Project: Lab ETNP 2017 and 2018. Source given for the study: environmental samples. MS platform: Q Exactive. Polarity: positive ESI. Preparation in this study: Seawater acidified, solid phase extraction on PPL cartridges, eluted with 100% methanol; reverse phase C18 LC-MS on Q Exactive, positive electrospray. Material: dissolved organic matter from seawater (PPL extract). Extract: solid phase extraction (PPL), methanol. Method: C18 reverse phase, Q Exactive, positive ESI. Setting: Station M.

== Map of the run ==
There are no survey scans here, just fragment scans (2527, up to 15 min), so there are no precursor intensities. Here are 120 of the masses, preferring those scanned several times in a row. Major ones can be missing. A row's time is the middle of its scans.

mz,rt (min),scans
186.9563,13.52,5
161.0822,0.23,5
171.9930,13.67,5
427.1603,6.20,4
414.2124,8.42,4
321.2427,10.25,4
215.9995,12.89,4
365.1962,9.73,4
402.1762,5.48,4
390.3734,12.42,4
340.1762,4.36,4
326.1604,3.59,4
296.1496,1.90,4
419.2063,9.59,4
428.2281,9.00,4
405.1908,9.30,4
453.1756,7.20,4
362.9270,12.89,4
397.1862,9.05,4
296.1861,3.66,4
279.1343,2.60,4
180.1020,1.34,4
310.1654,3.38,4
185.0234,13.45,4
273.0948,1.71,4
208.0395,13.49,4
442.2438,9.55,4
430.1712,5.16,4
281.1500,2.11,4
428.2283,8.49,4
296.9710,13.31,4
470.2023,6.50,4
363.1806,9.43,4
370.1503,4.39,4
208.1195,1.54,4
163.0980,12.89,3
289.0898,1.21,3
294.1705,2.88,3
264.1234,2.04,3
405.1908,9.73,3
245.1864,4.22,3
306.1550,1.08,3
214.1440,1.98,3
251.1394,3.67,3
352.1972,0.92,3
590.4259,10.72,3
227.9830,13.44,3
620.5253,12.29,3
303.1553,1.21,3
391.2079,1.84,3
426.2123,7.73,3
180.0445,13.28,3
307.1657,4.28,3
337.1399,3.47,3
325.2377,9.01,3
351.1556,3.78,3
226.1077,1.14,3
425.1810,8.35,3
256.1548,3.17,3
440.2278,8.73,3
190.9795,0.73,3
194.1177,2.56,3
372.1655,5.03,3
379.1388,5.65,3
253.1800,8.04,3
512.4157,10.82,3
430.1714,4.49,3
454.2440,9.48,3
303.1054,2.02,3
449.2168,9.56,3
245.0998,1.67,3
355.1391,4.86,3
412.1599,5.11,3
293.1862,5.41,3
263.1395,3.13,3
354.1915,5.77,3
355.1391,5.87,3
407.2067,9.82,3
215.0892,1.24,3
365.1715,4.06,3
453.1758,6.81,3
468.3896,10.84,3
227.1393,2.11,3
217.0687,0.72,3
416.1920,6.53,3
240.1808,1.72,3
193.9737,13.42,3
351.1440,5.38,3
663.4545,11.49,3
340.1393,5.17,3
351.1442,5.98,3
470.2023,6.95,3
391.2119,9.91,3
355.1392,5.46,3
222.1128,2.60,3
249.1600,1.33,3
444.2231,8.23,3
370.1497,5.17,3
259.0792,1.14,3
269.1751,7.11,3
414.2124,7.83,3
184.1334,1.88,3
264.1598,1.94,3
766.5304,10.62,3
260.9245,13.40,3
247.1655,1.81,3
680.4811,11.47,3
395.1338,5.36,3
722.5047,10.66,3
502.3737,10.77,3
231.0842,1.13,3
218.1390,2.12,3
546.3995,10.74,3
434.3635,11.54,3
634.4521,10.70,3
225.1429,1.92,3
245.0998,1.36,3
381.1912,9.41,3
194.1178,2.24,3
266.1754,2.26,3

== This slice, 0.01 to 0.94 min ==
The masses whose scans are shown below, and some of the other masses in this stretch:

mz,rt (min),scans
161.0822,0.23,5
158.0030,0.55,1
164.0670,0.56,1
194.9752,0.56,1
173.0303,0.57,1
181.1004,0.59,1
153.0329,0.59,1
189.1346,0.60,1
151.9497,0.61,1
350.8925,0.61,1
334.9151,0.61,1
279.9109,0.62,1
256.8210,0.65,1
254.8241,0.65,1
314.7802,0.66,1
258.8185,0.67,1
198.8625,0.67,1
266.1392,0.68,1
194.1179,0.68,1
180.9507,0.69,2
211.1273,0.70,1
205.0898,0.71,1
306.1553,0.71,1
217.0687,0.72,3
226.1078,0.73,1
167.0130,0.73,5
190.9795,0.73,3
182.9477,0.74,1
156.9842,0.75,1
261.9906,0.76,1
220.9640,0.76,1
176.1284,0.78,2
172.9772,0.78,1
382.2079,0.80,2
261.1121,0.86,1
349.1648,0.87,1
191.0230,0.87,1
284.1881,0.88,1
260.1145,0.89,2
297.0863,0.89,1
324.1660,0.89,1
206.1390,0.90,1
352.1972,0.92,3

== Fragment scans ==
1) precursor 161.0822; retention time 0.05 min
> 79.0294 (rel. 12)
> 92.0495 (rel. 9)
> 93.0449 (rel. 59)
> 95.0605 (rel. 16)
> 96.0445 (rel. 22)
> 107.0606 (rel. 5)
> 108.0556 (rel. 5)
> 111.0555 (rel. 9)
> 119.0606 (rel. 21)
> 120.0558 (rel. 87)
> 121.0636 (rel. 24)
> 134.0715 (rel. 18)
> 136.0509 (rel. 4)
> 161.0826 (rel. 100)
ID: The ion is C8H9N4+.
Peak assignments: m/z 161.0826 C8H9N4+ precursor | m/z 134.0715 C7H8N3+ (HCN lost) | m/z 121.0636 C6H7N3+• | m/z 120.0558 C6H6N3+ (C2H3N lost) | m/z 119.0606 C7H7N2+ (CH2N2 lost) | m/z 108.0556 C5H6N3+ (C3H3N lost) | m/z 107.0606 C6H7N2+ (C2H2N2 lost) | m/z 95.0605 C5H7N2+ (C3H2N2 lost) | m/z 93.0449 C5H5N2+ (C3H4N2 lost) | m/z 92.0495 C6H6N+ (C2H3N3 lost) | m/z 79.0294 C4H3N2+ (C4H6N2 lost)

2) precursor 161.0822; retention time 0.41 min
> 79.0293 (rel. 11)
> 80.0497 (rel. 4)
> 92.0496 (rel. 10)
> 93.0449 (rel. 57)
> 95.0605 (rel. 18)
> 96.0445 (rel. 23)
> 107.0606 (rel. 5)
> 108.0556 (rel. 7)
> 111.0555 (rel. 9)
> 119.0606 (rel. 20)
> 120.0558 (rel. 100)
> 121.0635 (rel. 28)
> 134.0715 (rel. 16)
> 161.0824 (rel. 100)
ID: The ion is C8H9N4+.
Peak assignments: m/z 161.0824 C8H9N4+ precursor | m/z 134.0715 C7H8N3+ (HCN lost) | m/z 121.0635 C6H7N3+• | m/z 120.0558 C6H6N3+ (C2H3N lost) | m/z 119.0606 C7H7N2+ (CH2N2 lost) | m/z 108.0556 C5H6N3+ (C3H3N lost) | m/z 107.0606 C6H7N2+ (C2H2N2 lost) | m/z 95.0605 C5H7N2+ (C3H2N2 lost) | m/z 93.0449 C5H5N2+ (C3H4N2 lost) | m/z 92.0496 C6H6N+ (C2H3N3 lost) | m/z 80.0497 C5H6N+ (C3H3N3 lost) | m/z 79.0293 C4H3N2+ (C4H6N2 lost)

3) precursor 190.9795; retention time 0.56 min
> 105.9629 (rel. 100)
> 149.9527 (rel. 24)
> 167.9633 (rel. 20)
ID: Reads as inorganic or metal-containing ion.

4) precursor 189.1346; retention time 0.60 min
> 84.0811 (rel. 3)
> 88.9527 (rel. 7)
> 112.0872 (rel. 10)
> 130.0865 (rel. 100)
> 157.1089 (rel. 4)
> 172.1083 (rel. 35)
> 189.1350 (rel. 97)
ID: Ion C7H17N4O2+, likely [M+H]+ of C7H16N4O2; structure open. Likely class: Carboxylic acids and derivatives.
Candidates for C7H16N4O2 [M+H]+, with the chance of each: Arginine methyl ester, COC(=O)C(N)CCCN=C(N)N: 0.29 | none of these: 0.71
Peak assignments: m/z 189.1350 C7H17N4O2+ precursor | m/z 172.1083 C7H14N3O2+ (NH3 lost) | m/z 130.0865 C6H12NO2+ (CH5N3 lost) | m/z 112.0872 C5H10N3+ (C2H7NO2 lost)

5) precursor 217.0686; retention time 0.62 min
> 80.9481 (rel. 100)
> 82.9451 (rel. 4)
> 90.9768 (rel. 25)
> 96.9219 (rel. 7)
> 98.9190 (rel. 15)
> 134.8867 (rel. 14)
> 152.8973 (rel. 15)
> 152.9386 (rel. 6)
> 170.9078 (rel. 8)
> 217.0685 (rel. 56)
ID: Reads as inorganic or metal-containing ion.

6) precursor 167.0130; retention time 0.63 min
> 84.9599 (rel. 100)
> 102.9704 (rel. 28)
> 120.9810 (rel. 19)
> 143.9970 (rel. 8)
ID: Reads as inorganic or metal-containing ion.

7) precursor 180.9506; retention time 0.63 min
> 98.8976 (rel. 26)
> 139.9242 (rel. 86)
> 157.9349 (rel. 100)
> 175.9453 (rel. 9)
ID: Reads as inorganic or metal-containing ion.

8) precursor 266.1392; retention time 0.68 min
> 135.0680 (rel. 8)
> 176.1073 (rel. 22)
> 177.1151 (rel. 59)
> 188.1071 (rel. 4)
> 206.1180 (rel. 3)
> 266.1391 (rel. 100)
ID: The ion is C14H20NO4+.
Peak assignments: m/z 266.1391 C14H20NO4+ precursor | m/z 206.1180 C12H16NO2+ (C2H4O2 lost) | m/z 188.1071 C12H14NO+ (C2H6O3 lost) | m/z 176.1073 C11H14NO+ (C3H6O3 lost) | m/z 135.0680 C8H9NO+•

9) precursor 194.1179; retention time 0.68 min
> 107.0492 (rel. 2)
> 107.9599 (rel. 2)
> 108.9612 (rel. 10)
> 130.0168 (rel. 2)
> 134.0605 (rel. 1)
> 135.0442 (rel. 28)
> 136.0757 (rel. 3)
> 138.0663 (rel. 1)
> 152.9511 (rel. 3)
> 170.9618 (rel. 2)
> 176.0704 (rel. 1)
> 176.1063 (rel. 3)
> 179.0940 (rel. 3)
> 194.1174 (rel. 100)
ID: The ion is C11H16NO2+. Possibly formed in the source.
Peak assignments: m/z 194.1174 C11H16NO2+ precursor | m/z 176.1063 C11H14NO+ (H2O lost) | m/z 136.0757 C8H10NO+ (C3H6O lost) | m/z 135.0442 C8H7O2+ (C3H9N lost) | m/z 134.0605 C8H8NO+ (C3H8O lost) | m/z 107.0492 C7H7O+ (C4H9NO lost)

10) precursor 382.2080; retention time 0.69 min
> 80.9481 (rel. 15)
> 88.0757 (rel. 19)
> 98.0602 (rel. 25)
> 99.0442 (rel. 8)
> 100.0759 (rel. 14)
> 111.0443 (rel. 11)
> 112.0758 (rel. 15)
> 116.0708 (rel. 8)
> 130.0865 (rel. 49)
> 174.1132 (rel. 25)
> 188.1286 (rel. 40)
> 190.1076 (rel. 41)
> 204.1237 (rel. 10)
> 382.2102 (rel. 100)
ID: Formula candidates: C16H32NO9+ 0.63. Under C16H32NO9+: assigned product ions: 204.1237 C9H18NO4+, 190.1076 C8H16NO4+, 188.1286 C9H18NO3+, 174.1132 C8H16NO3+, 111.0443 C6H7O2+, 99.0442 C5H7O2+.

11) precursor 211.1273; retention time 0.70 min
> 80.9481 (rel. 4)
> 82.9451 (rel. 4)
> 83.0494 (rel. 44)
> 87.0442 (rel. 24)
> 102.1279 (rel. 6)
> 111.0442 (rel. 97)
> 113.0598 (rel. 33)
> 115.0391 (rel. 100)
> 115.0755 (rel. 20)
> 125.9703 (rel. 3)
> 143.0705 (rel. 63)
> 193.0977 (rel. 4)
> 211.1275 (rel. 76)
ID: No confident match or formula.

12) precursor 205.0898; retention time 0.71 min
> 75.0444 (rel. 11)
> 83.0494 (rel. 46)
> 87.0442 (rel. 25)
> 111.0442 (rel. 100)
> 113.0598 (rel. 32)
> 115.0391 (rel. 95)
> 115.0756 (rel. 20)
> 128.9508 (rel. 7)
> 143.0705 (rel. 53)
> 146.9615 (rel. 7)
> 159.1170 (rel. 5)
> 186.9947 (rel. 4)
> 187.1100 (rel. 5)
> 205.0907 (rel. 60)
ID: Ion formula probably C9H17O3S+.
Candidates for C9H17O3S [M]+, with the chance of each: COC(=O)CCC(=O)CC[S+](C)C (in silico): 0.14 | none of these: 0.86
Peak assignments: m/z 205.0907 C9H17O3S+ precursor | m/z 143.0705 C7H11O3+ (C2H6S lost) | m/z 115.0756 C6H11O2+ (C3H6OS lost) | m/z 115.0391 C5H7O3+ (C4H10S lost) | m/z 113.0598 C6H9O2+ (C3H8OS lost) | m/z 111.0442 C6H7O2+ | m/z 87.0442 C4H7O2+ (C5H10OS lost) | m/z 83.0494 C5H7O+ (C4H10O2S lost) | m/z 75.0444 C3H7O2+ (C6H10OS lost)

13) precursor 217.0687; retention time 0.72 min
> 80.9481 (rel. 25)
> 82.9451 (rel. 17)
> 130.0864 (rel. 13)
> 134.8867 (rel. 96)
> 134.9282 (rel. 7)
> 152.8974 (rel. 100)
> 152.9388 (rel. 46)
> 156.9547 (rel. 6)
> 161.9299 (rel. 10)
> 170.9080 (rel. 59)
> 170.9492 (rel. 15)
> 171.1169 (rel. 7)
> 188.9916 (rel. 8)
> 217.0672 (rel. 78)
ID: Reads as inorganic or metal-containing ion. This scan alone may not settle the call.

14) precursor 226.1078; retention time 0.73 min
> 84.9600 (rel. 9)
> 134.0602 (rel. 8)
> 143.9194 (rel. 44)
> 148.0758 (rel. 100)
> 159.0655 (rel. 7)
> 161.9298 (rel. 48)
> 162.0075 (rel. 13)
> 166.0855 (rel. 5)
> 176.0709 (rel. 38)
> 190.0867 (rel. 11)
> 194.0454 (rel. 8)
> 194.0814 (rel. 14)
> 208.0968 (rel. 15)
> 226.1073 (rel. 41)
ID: The ion is C11H16NO4+.
Candidates for C11H15NO4 [M+H]+, with the chance of each: COC(=O)C1=CNC(=O)C2C1CC(O)C2C: 0.09 | COC(=O)CCC(O)c1ccc(O)c(C)n1 (in silico): 0.04 | none of these: 0.87
Peak assignments: m/z 226.1073 C11H16NO4+ precursor | m/z 208.0968 C11H14NO3+ (H2O lost) | m/z 194.0814 C10H12NO3+ (CH4O lost) | m/z 190.0867 C11H12NO2+ (2 H2O lost) | m/z 176.0709 C10H10NO2+ | m/z 166.0855 C9H12NO2+ (C2H4O2 lost) | m/z 159.0655 C7H11O4+ (C4H5N lost) | m/z 148.0758 C9H10NO+ (C2H6O3 lost) | m/z 134.0602 C8H8NO+ (C3H8O3 lost)

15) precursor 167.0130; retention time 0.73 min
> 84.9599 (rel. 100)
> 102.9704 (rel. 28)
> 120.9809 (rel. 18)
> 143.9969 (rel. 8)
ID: Reads as inorganic or metal-containing ion.

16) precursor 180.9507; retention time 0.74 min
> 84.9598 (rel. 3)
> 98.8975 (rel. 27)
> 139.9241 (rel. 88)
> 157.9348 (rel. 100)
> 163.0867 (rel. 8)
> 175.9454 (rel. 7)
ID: Reads as inorganic or metal-containing ion.

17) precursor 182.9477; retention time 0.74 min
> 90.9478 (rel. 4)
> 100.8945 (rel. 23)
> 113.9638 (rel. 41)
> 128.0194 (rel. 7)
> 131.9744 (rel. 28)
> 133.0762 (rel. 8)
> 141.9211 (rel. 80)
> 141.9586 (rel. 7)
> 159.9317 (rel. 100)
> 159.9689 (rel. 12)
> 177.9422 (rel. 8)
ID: Reads as inorganic or metal-containing ion.

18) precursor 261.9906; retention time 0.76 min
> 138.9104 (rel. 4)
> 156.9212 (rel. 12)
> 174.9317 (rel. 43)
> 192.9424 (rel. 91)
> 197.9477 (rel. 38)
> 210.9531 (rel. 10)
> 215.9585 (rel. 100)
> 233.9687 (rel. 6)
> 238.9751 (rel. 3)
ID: Reads as inorganic or metal-containing ion.

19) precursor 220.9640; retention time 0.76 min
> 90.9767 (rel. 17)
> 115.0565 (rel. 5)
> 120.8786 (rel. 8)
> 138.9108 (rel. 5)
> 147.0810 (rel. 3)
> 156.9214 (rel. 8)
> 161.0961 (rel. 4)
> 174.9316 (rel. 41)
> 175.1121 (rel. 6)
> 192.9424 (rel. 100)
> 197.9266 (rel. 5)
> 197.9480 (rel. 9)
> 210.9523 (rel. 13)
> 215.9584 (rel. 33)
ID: Reads as inorganic or metal-containing ion.

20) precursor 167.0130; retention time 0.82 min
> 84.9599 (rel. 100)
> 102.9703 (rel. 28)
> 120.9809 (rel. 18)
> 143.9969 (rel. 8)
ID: Reads as inorganic or metal-containing ion.

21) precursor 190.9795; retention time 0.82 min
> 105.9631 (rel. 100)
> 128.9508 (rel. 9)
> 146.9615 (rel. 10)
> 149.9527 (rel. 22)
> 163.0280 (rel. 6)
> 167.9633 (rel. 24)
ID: Reads as inorganic or metal-containing ion.

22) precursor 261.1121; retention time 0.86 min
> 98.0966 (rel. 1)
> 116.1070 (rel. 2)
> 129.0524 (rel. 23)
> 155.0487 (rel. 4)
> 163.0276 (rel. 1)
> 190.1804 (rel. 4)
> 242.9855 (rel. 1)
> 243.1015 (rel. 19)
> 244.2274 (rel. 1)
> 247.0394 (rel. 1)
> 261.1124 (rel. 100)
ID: Ion formula probably C15H17O4+. Another ion of the same compound would help confirm this.

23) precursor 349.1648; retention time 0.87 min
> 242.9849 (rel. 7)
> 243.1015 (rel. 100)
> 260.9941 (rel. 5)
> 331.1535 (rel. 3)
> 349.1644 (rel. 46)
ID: Ion formula probably C19H25O6+.
Candidates for C19H24O6 [M+H]+, with the chance of each: Tagitinin F, C=C1C(=O)OC2C=C(C)C3(O)C=CC(C)(CC(OC(=O)C(C)C)C12)O3: 0.17 | C=C1C(=O)OC2C1C(OC(=O)C(C)C)CC(=C)C1(O)C=CC(C)(O)C21: 0.03 | none of these: 0.80
Peak assignments: m/z 349.1644 C19H25O6+ precursor | m/z 243.1015 C15H15O3+ (C4H10O3 lost)

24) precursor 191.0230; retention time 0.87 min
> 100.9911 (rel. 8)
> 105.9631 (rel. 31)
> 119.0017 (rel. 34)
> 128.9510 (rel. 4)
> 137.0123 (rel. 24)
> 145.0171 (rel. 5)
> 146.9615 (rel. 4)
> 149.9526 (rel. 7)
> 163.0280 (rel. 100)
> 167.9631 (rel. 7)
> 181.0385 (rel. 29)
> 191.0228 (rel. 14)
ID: Reads as metal adduct ion.

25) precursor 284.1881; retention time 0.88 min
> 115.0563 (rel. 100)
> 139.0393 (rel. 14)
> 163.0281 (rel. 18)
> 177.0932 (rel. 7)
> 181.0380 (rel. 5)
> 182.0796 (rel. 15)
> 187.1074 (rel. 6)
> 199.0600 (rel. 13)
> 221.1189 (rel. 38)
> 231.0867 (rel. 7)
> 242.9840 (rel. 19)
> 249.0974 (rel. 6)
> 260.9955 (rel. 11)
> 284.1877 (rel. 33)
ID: No confident match or formula.

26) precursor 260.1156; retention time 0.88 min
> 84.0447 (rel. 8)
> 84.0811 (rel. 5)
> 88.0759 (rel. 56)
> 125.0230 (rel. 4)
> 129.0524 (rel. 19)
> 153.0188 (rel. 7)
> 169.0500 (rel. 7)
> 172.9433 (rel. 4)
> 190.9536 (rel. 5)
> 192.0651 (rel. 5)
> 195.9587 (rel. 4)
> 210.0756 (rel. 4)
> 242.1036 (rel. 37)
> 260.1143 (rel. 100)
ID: Fragments with one fitting formula: 88.0759 C4H10NO+, 84.0811 C5H10N+, 84.0447 C4H6NO+.

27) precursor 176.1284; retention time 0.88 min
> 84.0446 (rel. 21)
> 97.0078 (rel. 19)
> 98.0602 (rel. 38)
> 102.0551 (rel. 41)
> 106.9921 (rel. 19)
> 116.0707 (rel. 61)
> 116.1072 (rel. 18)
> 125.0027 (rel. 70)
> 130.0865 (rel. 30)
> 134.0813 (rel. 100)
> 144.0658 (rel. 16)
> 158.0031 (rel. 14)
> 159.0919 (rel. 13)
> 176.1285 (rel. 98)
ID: Ion C8H18NO3+, likely [M+H]+ of C8H17NO3; structure open.
Peak assignments: m/z 176.1285 C8H18NO3+ precursor | m/z 134.0813 C5H12NO3+ (C3H6 lost) | m/z 130.0865 C6H12NO2+ (C2H6O lost) | m/z 116.1072 C6H14NO+ (C2H4O2 lost) | m/z 116.0707 C5H10NO2+ (C3H8O lost) | m/z 102.0551 C4H8NO2+ (C4H10O lost) | m/z 98.0602 C5H8NO+ | m/z 84.0446 C4H6NO+

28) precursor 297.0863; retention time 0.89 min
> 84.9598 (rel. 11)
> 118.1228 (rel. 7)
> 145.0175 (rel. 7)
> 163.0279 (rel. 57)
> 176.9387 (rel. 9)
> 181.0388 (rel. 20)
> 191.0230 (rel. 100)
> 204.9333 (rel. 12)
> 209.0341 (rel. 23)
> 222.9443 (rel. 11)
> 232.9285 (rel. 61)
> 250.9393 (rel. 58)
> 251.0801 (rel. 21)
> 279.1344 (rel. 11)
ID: Ion formula probably C16H13N2O4+. The call may need more than this one scan.

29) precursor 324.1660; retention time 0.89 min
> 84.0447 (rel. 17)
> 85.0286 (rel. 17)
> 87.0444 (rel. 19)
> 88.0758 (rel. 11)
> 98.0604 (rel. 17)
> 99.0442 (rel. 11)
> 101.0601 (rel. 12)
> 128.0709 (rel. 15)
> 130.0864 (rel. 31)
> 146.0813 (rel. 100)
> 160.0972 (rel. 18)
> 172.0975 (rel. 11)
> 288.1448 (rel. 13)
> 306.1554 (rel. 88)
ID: The ion is C13H26NO8+.
Peak assignments: m/z 306.1554 C13H24NO7+ (H2O lost) | m/z 288.1448 C13H22NO6+ (2 H2O lost) | m/z 172.0975 C8H14NO3+ (C5H12O5 lost) | m/z 160.0972 C7H14NO3+ (C6H12O5 lost) | m/z 146.0813 C6H12NO3+ (C7H14O5 lost) | m/z 130.0864 C6H12NO2+ (C7H14O6 lost) | m/z 128.0709 C6H10NO2+ (C7H16O6 lost) | m/z 101.0601 C5H9O2+ | m/z 99.0442 C5H7O2+ | m/z 98.0604 C5H8NO+ | m/z 88.0758 C4H10NO+ | m/z 87.0444 C4H7O2+ | m/z 85.0286 C4H5O2+ | m/z 84.0447 C4H6NO+

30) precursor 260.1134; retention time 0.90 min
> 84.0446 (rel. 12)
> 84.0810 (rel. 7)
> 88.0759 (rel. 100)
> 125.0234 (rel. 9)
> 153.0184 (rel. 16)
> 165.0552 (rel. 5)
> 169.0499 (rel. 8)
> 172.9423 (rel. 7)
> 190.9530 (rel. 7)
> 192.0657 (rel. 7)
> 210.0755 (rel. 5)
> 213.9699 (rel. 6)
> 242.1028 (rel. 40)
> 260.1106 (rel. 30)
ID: Ion C11H18NO6+, likely [M+H]+ of C11H17NO6; structure open. This scan alone may not settle the call.
Peak assignments: m/z 260.1106 C11H18NO6+ precursor | m/z 242.1028 C11H16NO5+ (H2O lost) | m/z 210.0755 C10H12NO4+ | m/z 192.0657 C10H10NO3+ | m/z 169.0499 C8H9O4+ (C3H9NO2 lost) | m/z 165.0552 C9H9O3+ | m/z 125.0234 C6H5O3+ (C5H13NO3 lost) | m/z 88.0759 C4H10NO+ (C7H8O5 lost) | m/z 84.0810 C5H10N+ (C6H8O6 lost) | m/z 84.0446 C4H6NO+ (C7H12O5 lost)

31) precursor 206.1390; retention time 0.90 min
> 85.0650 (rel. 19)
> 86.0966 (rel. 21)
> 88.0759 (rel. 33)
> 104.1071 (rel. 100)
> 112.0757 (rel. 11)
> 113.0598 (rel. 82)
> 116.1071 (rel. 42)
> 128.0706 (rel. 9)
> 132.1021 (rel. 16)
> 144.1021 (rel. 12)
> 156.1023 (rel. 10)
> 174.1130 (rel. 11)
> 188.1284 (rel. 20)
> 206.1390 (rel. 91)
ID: The ion is C9H20NO4+.
Peak assignments: m/z 206.1390 C9H20NO4+ precursor | m/z 188.1284 C9H18NO3+ (H2O lost) | m/z 174.1130 C8H16NO3+ (CH4O lost) | m/z 156.1023 C8H14NO2+ | m/z 144.1021 C7H14NO2+ (C2H6O2 lost) | m/z 132.1021 C6H14NO2+ (C3H6O2 lost) | m/z 128.0706 C6H10NO2+ | m/z 116.1071 C6H14NO+ (C3H6O3 lost) | m/z 113.0598 C6H9O2+ | m/z 112.0757 C6H10NO+ | m/z 104.1071 C5H14NO+ (C4H6O3 lost) | m/z 88.0759 C4H10NO+ (C5H10O3 lost) | m/z 86.0966 C5H12N+ (C4H8O4 lost) | m/z 85.0650 C5H9O+ (C4H11NO3 lost)

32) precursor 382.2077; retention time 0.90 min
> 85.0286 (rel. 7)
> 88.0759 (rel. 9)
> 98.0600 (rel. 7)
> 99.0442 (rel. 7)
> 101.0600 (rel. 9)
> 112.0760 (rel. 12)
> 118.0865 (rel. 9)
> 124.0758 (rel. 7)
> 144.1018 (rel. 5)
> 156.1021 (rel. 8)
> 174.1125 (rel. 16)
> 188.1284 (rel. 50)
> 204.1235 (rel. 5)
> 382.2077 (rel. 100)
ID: Ion formula probably C16H32NO9+.
Peak assignments: m/z 382.2077 C16H32NO9+ precursor | m/z 204.1235 C9H18NO4+ (C7H14O5 lost) | m/z 188.1284 C9H18NO3+ (C7H14O6 lost) | m/z 174.1125 C8H16NO3+ | m/z 156.1021 C8H14NO2+ | m/z 144.1018 C7H14NO2+ | m/z 124.0758 C7H10NO+ | m/z 118.0865 C5H12NO2+ | m/z 112.0760 C6H10NO+ | m/z 101.0600 C5H9O2+ | m/z 99.0442 C5H7O2+ | m/z 98.0600 C5H8NO+ | m/z 88.0759 C4H10NO+ | m/z 85.0286 C4H5O2+

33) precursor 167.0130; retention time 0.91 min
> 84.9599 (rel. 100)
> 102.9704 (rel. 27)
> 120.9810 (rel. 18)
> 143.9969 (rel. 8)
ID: Reads as inorganic or metal-containing ion.

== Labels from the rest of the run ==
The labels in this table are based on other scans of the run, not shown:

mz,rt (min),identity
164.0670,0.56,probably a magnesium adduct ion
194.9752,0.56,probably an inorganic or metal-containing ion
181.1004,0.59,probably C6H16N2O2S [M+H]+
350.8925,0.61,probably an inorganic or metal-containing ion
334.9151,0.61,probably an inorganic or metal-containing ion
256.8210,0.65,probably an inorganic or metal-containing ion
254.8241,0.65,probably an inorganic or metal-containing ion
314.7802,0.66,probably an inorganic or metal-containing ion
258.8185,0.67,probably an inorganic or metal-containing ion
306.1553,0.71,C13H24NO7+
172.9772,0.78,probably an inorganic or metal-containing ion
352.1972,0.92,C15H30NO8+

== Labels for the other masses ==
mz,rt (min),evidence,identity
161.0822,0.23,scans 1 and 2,C8H9N4+
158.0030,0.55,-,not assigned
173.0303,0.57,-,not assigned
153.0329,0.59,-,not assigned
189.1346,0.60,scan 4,probably C7H16N4O2 [M+H]+
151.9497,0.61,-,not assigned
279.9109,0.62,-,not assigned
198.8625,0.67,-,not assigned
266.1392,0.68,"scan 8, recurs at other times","C14H20NO4+ (perhaps background, or a peak's tail)"
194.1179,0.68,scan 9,C11H16NO2+
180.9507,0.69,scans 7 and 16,probably an inorganic or metal-containing ion
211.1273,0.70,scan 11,not assigned
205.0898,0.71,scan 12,tentatively C9H17O3S+
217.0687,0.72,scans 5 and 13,probably an inorganic or metal-containing ion
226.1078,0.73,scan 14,C11H16NO4+
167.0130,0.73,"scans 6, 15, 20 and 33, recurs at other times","probably an inorganic or metal-containing ion (perhaps background, or a peak's tail)"
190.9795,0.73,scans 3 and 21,probably an inorganic or metal-containing ion
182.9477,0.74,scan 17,probably an inorganic or metal-containing ion
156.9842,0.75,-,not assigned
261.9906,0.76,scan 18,probably an inorganic or metal-containing ion
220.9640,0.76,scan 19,probably an inorganic or metal-containing ion
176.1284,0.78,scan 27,probably C8H17NO3 [M+H]+
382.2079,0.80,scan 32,tentatively C16H32NO9+
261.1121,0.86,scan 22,tentatively C15H17O4+
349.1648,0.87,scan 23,tentatively C19H25O6+
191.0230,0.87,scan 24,probably a metal adduct ion
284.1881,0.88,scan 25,not assigned
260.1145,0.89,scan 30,probably C11H17NO6 [M+H]+
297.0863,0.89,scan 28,tentatively C16H13N2O4+
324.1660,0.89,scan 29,C13H26NO8+
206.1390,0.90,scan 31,C9H20NO4+